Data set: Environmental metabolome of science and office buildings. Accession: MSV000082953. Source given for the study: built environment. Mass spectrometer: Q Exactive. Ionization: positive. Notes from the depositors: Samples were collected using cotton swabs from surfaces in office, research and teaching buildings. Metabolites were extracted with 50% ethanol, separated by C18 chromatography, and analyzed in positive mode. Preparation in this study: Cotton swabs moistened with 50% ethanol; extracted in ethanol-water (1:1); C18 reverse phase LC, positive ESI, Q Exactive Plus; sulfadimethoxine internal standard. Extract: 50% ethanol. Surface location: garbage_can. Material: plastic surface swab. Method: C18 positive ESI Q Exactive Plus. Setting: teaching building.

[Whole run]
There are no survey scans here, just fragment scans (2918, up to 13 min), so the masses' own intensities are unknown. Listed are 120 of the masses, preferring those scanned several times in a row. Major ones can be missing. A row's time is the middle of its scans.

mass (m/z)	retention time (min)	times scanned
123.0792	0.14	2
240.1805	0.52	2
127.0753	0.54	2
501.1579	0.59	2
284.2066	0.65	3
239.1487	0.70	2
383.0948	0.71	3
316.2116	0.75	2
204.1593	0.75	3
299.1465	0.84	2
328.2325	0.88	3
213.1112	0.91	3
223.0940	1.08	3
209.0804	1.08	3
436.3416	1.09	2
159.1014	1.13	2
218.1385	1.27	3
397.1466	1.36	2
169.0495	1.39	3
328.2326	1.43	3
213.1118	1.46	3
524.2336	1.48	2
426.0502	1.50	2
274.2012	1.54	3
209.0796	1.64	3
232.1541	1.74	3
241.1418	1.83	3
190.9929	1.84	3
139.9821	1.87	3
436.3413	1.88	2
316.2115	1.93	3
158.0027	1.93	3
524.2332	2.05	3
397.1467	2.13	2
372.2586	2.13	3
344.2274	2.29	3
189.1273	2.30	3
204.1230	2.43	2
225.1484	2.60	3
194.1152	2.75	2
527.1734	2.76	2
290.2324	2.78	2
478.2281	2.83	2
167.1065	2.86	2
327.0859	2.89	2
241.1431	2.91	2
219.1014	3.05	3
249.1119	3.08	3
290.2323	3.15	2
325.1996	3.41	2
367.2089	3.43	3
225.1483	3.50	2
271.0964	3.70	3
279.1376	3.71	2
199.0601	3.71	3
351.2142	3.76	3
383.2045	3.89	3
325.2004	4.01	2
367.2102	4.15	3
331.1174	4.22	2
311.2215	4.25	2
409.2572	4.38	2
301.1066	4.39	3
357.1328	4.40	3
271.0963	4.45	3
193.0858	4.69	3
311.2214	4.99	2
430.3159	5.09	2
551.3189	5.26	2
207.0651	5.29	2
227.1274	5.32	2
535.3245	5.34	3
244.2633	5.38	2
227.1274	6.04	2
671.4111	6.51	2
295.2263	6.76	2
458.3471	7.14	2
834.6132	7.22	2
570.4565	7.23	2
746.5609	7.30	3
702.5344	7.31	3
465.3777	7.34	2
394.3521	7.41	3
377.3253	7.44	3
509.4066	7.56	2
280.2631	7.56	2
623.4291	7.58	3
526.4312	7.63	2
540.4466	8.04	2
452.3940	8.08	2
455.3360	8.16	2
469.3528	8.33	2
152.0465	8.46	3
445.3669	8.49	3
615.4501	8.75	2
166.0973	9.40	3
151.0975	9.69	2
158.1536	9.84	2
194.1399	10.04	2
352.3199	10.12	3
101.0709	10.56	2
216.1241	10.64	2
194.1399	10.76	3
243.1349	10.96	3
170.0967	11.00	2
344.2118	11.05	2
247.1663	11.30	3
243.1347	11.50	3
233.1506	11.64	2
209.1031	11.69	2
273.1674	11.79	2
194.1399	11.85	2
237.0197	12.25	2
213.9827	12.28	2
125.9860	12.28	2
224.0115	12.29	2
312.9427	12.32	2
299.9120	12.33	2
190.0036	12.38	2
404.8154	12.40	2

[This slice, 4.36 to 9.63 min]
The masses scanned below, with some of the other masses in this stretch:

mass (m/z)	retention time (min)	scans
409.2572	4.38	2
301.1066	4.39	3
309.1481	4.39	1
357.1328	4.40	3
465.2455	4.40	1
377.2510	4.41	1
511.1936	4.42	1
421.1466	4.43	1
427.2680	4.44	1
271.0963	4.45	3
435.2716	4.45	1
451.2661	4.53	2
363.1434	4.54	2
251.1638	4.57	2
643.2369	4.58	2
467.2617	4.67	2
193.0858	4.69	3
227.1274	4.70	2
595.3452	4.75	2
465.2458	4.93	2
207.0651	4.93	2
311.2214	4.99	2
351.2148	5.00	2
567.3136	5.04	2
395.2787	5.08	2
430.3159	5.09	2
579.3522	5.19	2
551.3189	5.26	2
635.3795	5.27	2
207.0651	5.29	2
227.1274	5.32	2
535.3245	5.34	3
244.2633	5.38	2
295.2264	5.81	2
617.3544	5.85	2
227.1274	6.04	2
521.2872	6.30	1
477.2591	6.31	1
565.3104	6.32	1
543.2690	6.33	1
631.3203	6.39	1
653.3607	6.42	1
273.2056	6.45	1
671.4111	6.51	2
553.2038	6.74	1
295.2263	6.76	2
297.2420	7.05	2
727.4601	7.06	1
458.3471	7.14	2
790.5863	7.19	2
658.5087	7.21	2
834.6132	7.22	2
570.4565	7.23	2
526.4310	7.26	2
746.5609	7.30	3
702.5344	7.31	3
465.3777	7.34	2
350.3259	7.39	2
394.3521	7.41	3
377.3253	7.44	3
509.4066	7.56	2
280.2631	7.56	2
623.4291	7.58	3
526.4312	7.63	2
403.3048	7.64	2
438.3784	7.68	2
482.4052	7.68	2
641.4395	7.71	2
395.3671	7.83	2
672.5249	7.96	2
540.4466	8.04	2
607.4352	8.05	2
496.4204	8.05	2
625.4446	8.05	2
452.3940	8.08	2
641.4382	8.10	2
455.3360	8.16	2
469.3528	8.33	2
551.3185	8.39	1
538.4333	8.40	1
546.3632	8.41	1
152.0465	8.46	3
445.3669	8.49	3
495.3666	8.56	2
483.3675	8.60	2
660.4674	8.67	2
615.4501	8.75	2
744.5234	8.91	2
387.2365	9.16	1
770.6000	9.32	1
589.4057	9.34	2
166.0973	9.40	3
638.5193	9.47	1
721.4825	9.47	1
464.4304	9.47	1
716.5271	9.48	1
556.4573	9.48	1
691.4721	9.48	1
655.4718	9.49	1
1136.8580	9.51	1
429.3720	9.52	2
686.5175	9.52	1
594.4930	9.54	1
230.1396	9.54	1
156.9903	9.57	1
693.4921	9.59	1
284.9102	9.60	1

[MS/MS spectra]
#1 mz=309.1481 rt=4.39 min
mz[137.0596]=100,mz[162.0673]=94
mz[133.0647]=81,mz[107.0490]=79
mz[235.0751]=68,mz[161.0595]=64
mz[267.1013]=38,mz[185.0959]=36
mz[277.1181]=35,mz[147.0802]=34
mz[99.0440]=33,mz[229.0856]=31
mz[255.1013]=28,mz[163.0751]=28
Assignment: Ranked ion formulas (unconfirmed): C20H21O3+ 0.75. Losses from the precursor: C3H6 to 267.1013. Small ions: 107.0490 C7H7O+, 99.0440 C5H7O2+.

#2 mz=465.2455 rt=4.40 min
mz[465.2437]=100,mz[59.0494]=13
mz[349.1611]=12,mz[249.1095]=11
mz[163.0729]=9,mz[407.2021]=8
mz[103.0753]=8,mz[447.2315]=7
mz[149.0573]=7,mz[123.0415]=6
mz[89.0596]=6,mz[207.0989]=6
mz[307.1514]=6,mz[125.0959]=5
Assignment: C23H38NaO8+; most likely C23H38O8 as [M+Na]+. No structure assigned. (p = 0.76)

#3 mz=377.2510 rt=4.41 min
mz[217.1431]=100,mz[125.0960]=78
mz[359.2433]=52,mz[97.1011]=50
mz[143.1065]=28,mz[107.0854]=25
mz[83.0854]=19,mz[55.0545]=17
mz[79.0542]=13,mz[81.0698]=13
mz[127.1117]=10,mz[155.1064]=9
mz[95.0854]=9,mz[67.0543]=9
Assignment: Best ion formula, uncertain: C19H37O7+.

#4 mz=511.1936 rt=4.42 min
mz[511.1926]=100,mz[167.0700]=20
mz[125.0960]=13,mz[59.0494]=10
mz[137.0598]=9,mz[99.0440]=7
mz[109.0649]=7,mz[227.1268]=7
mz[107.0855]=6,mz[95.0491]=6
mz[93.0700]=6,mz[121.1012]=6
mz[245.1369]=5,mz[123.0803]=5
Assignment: C26H32NaO9+; most likely C26H32O9 as [M+Na]+. No structure assigned. Another ion of the same compound would help confirm this. (p = 0.77)

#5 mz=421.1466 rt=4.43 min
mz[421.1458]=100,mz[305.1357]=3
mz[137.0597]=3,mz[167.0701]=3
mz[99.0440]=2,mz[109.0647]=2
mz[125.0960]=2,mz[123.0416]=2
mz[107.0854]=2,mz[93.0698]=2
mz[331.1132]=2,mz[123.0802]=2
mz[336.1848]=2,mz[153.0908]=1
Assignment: C19H26NaO9+; most likely C19H26O9 as [M+Na]+. No structure assigned. (p = 0.81)

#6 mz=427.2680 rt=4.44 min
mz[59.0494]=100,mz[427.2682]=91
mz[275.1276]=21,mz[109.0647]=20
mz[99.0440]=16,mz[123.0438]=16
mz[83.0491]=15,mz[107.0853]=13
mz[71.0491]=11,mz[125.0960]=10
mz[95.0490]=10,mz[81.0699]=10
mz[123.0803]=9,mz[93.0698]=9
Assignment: Ranked ion formulas (unconfirmed): C23H39O7+ 0.76. Small ions: 123.0438 C7H7O2+, 109.0647 C7H9O+, 99.0440 C5H7O2+, 83.0491 C5H7O+, 59.0494 C3H7O+.

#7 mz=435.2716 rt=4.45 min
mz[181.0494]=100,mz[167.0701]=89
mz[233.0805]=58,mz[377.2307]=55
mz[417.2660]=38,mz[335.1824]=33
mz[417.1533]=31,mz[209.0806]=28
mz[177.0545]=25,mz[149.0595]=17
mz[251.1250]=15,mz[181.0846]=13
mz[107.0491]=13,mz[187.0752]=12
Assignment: Ranked ion formulas (unconfirmed): C23H40NaO6+ 0.08. Small ions: 107.0491 C7H7O+.

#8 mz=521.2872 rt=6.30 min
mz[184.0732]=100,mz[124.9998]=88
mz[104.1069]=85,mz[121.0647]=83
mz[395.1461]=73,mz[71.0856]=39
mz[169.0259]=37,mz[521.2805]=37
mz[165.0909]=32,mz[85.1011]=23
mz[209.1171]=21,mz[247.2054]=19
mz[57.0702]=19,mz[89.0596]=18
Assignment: Small ions: 121.0647 C8H9O+, 104.1069 C5H14NO+, 85.1011 C6H13+, 71.0856 C5H11+, 57.0702 C4H9+. Commonly read as 104.1069 (choline), though other structures fit.

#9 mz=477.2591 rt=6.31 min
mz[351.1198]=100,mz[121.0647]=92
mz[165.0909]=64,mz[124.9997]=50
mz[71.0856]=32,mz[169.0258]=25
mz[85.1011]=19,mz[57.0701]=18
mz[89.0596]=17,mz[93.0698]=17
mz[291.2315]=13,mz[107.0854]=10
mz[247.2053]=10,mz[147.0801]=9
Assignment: Ranked ion formulas (unconfirmed): C23H42O8P+ 0.17. Small ions: 121.0647 C8H9O+, 89.0596 C4H9O2+, 85.1011 C6H13+, 71.0856 C5H11+, 57.0701 C4H9+. Commonly read as 89.0596 (polyethylene glycol unit), though other structures fit.

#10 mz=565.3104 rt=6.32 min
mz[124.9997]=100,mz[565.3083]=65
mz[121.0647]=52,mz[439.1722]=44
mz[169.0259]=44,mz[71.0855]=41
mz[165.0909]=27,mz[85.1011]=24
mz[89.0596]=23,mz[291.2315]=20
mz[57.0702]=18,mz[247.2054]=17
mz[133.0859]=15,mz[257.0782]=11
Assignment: Small ions: 121.0647 C8H9O+, 89.0596 C4H9O2+, 85.1011 C6H13+, 71.0855 C5H11+, 57.0702 C4H9+. Commonly read as 89.0596 (polyethylene glycol unit), though other structures fit.

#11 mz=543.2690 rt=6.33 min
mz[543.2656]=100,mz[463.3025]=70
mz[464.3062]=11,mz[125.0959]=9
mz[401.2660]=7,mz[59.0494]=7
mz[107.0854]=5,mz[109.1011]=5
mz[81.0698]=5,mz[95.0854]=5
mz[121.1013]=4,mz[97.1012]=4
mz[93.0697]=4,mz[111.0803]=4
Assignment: Ranked ion formulas (unconfirmed): C25H45NaO9P+ 0.32. Losses from the precursor: HPO3 to 463.3025. Small ions: 109.1011 C8H13+, 107.0854 C8H11+, 95.0854 C7H11+, 81.0698 C6H9+, 59.0494 C3H7O+.

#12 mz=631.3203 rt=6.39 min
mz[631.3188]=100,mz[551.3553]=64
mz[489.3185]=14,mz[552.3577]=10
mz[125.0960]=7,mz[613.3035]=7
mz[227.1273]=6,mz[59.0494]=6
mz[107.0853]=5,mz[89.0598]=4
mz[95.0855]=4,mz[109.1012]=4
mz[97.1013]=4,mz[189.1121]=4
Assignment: Losses from the precursor: HPO3 to 551.3553. Small ions: 109.1012 C8H13+, 107.0853 C8H11+, 95.0855 C7H11+, 89.0598 C4H9O2+, 59.0494 C3H7O+.

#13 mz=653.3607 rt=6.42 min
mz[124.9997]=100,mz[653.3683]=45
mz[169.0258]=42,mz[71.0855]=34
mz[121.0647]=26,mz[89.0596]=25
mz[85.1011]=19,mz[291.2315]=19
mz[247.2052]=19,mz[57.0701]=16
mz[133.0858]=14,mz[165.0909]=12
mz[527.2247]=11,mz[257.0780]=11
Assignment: Small ions: 121.0647 C8H9O+, 89.0596 C4H9O2+, 85.1011 C6H13+, 71.0855 C5H11+, 57.0701 C4H9+. Commonly read as 89.0596 (polyethylene glycol unit), though other structures fit.

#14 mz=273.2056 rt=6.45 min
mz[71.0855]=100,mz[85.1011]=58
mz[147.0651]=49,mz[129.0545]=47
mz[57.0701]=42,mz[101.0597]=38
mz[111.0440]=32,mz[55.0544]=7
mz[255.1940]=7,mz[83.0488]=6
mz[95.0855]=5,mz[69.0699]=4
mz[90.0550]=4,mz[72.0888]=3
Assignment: C15H29O4+; most likely C15H28O4 as [M+H]+. No structure assigned. (p = 0.99)

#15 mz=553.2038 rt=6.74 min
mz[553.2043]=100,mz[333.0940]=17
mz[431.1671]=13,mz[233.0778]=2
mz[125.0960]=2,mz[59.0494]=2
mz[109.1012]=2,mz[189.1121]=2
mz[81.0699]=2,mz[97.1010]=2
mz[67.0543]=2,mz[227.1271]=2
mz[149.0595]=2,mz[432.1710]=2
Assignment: C28H34NaO10+; most likely C28H34O10 as [M+Na]+. No structure assigned. (p = 0.80)

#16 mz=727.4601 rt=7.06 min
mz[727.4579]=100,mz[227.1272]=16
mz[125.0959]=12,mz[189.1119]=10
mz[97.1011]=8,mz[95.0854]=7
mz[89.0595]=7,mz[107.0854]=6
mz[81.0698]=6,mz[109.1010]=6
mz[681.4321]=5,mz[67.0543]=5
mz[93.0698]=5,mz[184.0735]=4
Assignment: C37H68NaO12+; most likely C37H68O12 as [M+Na]+. No structure assigned. Another ion of the same compound would help confirm this. (p = 0.74)

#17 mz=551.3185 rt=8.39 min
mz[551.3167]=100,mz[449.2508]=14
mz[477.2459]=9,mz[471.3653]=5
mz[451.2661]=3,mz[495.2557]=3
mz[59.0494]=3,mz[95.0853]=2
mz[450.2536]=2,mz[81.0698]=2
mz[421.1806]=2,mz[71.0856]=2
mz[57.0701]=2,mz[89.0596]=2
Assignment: Best ion formula, uncertain: C28H48NaO9+. (p = 0.64)

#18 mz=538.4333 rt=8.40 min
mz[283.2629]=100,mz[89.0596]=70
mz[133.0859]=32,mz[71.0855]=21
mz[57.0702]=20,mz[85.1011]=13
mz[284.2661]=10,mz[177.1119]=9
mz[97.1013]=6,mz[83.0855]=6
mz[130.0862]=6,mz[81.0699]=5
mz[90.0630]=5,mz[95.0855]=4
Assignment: Tentatively CCCCCCCCCCCCCCCC(=O)OCCOCCOCCOCCOCCOCCO or a related isomer (C28H56O8, [M+NH4]+). This scan alone may not settle the call. (p = 0.55)

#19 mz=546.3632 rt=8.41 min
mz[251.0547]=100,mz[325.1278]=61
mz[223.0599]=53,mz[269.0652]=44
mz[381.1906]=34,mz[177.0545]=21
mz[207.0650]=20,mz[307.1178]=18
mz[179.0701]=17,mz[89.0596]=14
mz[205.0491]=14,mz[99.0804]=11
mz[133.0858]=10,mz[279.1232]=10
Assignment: C28H52NO9+; most likely C28H48O9 as [M+NH4]+. No structure assigned. (p = 0.86)

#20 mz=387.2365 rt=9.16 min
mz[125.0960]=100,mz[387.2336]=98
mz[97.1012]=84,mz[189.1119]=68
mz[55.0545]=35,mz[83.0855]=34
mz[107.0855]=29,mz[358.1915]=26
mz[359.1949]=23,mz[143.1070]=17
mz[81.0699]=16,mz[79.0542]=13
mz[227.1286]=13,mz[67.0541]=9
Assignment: Ranked ion formulas (unconfirmed): C20H35O7+ 0.83. If right, neutral C20H34O7, [M+H]+. Small ions: 143.1070 C8H15O2+, 107.0855 C8H11+, 97.1012 C7H13+, 83.0855 C6H11+, 55.0545 C4H7+.

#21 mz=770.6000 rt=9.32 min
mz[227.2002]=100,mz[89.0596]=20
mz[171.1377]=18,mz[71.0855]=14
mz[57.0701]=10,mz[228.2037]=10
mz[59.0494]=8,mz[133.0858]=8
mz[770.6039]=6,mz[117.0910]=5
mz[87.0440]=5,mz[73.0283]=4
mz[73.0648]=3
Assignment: Small ions: 171.1377 C10H19O2+, 89.0596 C4H9O2+, 71.0855 C5H11+, 59.0494 C3H7O+, 57.0701 C4H9+. Commonly read as 89.0596 (polyethylene glycol unit), though other structures fit.

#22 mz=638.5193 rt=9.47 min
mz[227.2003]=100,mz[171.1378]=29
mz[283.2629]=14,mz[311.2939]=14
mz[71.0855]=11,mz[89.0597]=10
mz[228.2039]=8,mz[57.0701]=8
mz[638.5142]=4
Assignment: Ranked ion formulas (unconfirmed): C34H72NO9+ 0.71. If right, neutral C34H68O9, [M+NH4]+. Small ions: 171.1378 C10H19O2+, 89.0597 C4H9O2+, 71.0855 C5H11+, 57.0701 C4H9+.

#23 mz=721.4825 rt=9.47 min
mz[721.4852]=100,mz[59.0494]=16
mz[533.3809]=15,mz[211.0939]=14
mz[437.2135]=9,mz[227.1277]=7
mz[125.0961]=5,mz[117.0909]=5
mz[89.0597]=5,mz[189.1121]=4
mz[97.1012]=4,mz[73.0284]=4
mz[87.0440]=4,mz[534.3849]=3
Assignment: Best ion formula, uncertain: C39H70NaO10+.

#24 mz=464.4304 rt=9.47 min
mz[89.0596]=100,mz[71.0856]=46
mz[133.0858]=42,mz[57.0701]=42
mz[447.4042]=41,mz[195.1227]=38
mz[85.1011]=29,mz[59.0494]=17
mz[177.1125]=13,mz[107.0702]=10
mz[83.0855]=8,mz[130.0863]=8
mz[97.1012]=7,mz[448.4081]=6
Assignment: Tentatively 2-[2-[2-(2-octadecoxyethoxy)ethoxy]ethoxy]ethanol, CCCCCCCCCCCCCCCCCCOCCOCCOCCOCCO or a related isomer (C26H54O5, [M+NH4]+). (p = 0.52). Class: Organooxygen compounds.
Structure candidates for C26H54O5 [M+NH4]+, most likely first: 0.42 2-[2-[2-(2-octadecoxyethoxy)ethoxy]ethoxy]ethanol, CCCCCCCCCCCCCCCCCCOCCOCCOCCOCCO | 0.58 other

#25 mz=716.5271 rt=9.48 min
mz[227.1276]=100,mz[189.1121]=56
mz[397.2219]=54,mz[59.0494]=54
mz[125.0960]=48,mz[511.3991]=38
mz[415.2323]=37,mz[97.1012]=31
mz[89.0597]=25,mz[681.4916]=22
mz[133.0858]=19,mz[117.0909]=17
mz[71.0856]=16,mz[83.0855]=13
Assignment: Best ion formula, uncertain: C39H74NO10+.

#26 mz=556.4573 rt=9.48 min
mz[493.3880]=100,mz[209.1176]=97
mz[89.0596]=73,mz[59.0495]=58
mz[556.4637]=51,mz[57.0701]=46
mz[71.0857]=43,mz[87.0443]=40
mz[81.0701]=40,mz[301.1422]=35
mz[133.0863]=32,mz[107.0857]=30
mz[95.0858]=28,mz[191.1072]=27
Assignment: Small ions: 89.0596 C4H9O2+, 87.0443 C4H7O2+, 71.0857 C5H11+, 59.0495 C3H7O+, 57.0701 C4H9+. Commonly read as 89.0596 (polyethylene glycol unit), though other structures fit.

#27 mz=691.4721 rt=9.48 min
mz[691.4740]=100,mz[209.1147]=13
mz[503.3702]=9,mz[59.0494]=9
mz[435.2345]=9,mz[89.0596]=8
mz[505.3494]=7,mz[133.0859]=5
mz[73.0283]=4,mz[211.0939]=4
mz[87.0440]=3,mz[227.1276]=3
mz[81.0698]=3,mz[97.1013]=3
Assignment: Best ion formula, uncertain: C38H68NaO9+.

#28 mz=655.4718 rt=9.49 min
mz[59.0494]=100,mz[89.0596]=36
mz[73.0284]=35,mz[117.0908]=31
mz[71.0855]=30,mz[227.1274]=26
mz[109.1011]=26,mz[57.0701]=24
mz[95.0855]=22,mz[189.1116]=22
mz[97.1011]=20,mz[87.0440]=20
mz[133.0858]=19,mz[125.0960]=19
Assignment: Small ions: 117.0908 C6H13O2+, 89.0596 C4H9O2+, 73.0284 C3H5O2+, 71.0855 C5H11+, 59.0494 C3H7O+. Commonly read as 89.0596 (polyethylene glycol unit), though other structures fit.

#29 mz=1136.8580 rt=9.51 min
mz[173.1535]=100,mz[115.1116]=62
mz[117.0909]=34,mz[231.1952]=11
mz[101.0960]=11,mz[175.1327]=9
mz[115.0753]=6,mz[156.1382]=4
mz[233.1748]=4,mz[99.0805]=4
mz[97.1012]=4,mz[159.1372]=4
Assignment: Small ions: 173.1535 C10H21O2+, 117.0909 C6H13O2+, 115.1116 C7H15O+, 115.0753 C6H11O2+, 101.0960 C6H13O+.

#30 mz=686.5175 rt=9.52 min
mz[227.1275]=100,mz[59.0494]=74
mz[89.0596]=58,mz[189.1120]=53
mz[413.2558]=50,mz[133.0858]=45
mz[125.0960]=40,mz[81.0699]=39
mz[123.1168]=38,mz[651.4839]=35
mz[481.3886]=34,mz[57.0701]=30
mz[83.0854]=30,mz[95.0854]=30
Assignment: Best ion formula, uncertain: C38H72NO9+.

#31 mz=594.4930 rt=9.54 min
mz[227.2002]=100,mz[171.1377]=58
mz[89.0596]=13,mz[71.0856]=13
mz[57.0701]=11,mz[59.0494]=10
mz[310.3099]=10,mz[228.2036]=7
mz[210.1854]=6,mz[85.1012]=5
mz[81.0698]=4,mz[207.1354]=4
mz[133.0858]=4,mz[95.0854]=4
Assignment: Best ion formula, uncertain: C32H68NO8+. (p = 0.58). Class: Fatty Acyls.
Structure candidates for C32H64O8 [M+NH4]+, most likely first: 0.14 CCCCCCCCCCCC(=O)OCCOCCOCCOCCOCCOCCOCCCCCCCC | 0.04 CCCCCCCCCCCCOCCOCCOCCOCCOCCOCCOC(=O)CCCCCCC | 0.82 other

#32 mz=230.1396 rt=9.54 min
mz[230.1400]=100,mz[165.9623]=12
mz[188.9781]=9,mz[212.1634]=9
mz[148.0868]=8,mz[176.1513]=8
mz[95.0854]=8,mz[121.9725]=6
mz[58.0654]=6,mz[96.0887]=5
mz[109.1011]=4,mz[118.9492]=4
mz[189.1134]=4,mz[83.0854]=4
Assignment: Composition C12H16N5+; not identified further. This scan alone may not settle the call.

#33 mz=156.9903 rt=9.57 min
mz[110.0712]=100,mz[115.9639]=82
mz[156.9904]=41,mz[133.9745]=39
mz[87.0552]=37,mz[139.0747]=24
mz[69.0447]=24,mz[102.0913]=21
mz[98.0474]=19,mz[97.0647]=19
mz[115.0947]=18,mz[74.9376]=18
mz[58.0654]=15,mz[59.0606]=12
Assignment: Unassigned.

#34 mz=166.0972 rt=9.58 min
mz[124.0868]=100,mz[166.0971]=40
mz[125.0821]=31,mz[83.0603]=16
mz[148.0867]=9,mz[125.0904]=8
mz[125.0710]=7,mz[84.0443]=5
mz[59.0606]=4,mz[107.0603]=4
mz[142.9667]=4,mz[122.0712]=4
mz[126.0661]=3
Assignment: C8H12N3O+; most likely C8H11N3O as [M+H]+. No structure assigned. (p = 0.89).
Structure candidates for C8H11N3O [M+H]+, most likely first: 0.09 N-(2,5-dimethylpyrimidin-4-yl)acetamide, CC(=O)Nc1nc(C)ncc1C (in silico) | 0.04 CC(=O)Nc1cnc(C)nc1C (in silico) | 0.04 CC(=O)Nc1nc(C)cnc1C (in silico) | 0.83 other

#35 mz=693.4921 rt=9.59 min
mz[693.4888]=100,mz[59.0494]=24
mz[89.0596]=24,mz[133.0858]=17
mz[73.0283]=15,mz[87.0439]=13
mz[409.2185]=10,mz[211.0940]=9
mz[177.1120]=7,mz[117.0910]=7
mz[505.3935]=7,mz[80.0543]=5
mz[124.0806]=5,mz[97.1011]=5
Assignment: Best ion formula, uncertain: C38H70NaO9+.

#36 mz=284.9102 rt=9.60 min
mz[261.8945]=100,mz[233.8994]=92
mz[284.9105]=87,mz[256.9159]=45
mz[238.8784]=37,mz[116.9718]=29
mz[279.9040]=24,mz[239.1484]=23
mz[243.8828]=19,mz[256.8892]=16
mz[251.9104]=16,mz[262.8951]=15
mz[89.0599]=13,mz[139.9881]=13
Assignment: Likely inorganic or metal-containing ion. (p = 0.80)

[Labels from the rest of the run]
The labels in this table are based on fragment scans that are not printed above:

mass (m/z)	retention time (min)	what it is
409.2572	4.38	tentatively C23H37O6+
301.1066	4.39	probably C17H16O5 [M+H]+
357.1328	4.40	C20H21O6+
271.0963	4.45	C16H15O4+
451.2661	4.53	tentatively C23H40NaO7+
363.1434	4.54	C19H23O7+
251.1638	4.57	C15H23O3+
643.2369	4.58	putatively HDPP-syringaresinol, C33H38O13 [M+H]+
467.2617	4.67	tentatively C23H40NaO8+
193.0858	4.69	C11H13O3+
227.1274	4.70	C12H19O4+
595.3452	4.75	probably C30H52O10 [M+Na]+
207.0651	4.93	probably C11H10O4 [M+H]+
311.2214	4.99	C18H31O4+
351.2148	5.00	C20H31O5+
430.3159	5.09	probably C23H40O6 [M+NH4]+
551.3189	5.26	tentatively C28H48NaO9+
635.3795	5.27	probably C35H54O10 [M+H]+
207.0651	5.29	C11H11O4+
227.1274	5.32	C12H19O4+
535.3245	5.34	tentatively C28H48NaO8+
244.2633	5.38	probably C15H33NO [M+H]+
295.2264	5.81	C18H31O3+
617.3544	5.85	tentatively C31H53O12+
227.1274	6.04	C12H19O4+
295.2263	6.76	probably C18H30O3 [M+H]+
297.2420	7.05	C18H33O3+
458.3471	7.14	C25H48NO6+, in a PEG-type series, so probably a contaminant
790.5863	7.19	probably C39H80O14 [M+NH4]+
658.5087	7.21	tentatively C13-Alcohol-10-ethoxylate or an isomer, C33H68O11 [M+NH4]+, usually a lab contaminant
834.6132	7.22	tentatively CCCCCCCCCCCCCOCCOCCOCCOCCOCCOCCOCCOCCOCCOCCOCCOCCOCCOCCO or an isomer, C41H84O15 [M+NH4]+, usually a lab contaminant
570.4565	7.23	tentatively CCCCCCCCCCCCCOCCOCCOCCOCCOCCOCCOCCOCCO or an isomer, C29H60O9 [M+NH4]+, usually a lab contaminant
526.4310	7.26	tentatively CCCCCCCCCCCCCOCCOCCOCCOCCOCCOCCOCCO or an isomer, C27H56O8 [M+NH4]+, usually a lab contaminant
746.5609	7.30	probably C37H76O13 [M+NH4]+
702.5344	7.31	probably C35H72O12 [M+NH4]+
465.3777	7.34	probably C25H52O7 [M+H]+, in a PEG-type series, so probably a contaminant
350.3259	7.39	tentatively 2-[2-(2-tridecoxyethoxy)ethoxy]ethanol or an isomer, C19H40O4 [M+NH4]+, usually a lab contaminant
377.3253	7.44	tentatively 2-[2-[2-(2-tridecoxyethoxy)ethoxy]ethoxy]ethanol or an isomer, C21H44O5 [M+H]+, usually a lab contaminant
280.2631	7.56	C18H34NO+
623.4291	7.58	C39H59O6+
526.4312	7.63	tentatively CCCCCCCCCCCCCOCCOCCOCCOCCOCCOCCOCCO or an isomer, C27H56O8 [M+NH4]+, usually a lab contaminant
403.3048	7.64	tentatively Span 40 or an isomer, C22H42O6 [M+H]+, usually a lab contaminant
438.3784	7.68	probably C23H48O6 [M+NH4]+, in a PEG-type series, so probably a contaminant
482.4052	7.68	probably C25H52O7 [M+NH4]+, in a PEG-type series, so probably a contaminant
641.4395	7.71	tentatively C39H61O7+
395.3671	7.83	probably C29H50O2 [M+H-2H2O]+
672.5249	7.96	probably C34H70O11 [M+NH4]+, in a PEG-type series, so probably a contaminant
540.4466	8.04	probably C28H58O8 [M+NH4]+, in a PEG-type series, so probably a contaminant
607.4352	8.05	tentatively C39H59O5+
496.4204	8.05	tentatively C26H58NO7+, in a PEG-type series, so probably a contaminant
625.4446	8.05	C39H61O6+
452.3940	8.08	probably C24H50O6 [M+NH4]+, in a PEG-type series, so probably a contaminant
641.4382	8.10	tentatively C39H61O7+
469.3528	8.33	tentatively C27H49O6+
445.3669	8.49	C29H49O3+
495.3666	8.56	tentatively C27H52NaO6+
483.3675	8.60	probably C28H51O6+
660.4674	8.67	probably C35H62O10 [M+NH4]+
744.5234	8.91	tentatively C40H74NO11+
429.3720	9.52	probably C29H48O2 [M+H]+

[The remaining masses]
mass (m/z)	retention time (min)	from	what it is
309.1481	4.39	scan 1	unknown
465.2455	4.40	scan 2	probably C23H38O8 [M+Na]+
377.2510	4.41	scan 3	tentatively C19H37O7+
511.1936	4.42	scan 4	probably C26H32O9 [M+Na]+
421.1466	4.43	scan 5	probably C19H26O9 [M+Na]+
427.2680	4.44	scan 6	unknown
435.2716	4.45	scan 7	unknown
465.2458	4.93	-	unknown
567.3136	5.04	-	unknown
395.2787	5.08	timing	probably [M+H-H2O]+ of the molecule that gives 430.3159 (C23H40O6)
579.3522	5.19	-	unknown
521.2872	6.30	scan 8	unknown
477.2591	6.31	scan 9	unknown
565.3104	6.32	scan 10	unknown
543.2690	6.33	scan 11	unknown
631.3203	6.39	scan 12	unknown
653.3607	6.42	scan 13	unknown
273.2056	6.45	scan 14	probably C15H28O4 [M+H]+
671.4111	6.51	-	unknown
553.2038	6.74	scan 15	probably C28H34O10 [M+Na]+
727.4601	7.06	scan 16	probably C37H68O12 [M+Na]+
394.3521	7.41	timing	probably [M+NH4]+ of the molecule that gives 377.3253 (C21H44O5), usually a lab contaminant
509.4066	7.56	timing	probably [M+H]+ of the molecule that gives 526.4312 (tentatively CCCCCCCCCCCCCOCCOCCOCCOCCOCCOCCOCCO or an isomer), usually a lab contaminant
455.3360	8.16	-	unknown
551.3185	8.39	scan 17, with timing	probably [M+Na]+ of the molecule that gives 546.3632 (C28H48O9)
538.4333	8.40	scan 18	tentatively CCCCCCCCCCCCCCCC(=O)OCCOCCOCCOCCOCCOCCO or an isomer, C28H56O8 [M+NH4]+, usually a lab contaminant
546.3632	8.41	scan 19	probably C28H48O9 [M+NH4]+
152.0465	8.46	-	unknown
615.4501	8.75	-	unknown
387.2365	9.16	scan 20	unknown
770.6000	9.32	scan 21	unknown
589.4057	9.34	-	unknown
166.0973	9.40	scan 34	probably C8H11N3O [M+H]+
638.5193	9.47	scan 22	unknown
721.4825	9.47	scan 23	tentatively C39H70NaO10+
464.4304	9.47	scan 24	tentatively 2-[2-[2-(2-octadecoxyethoxy)ethoxy]ethoxy]ethanol or an isomer, C26H54O5 [M+NH4]+, usually a lab contaminant
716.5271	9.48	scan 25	tentatively C39H74NO10+
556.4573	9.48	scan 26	unknown
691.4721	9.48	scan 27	tentatively C38H68NaO9+
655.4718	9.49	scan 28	unknown
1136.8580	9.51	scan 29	unknown
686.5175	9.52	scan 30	tentatively C38H72NO9+
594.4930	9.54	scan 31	tentatively C32H68NO8+
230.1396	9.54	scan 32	probably C12H16N5+
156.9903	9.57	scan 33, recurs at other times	unknown (perhaps background, or a peak's tail)
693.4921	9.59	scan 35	tentatively C38H70NaO9+
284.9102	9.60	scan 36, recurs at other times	probably an inorganic or metal-containing ion (perhaps background, or a peak's tail)

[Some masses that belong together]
- At 5.09 min, 2 masses probably come from one molecule, C23H40O6: 430.3159 [M+NH4]+ and 395.2787 [M+H-H2O]+.
- At 7.44 min, 2 masses probably come from one molecule, tentatively 2-[2-[2-(2-tridecoxyethoxy)ethoxy]ethoxy]ethanol or an isomer (C21H44O5), usually a lab contaminant: 377.3253 [M+H]+ and 394.3521 [M+NH4]+.
- At 7.63 min, 2 masses probably come from one molecule, tentatively CCCCCCCCCCCCCOCCOCCOCCOCCOCCOCCOCCO or an isomer (C27H56O8), usually a lab contaminant: 526.4312 [M+NH4]+ and 509.4066 [M+H]+.
- At 8.41 min, 2 masses probably come from one molecule, C28H48O9: 546.3632 [M+NH4]+ and 551.3185 [M+Na]+.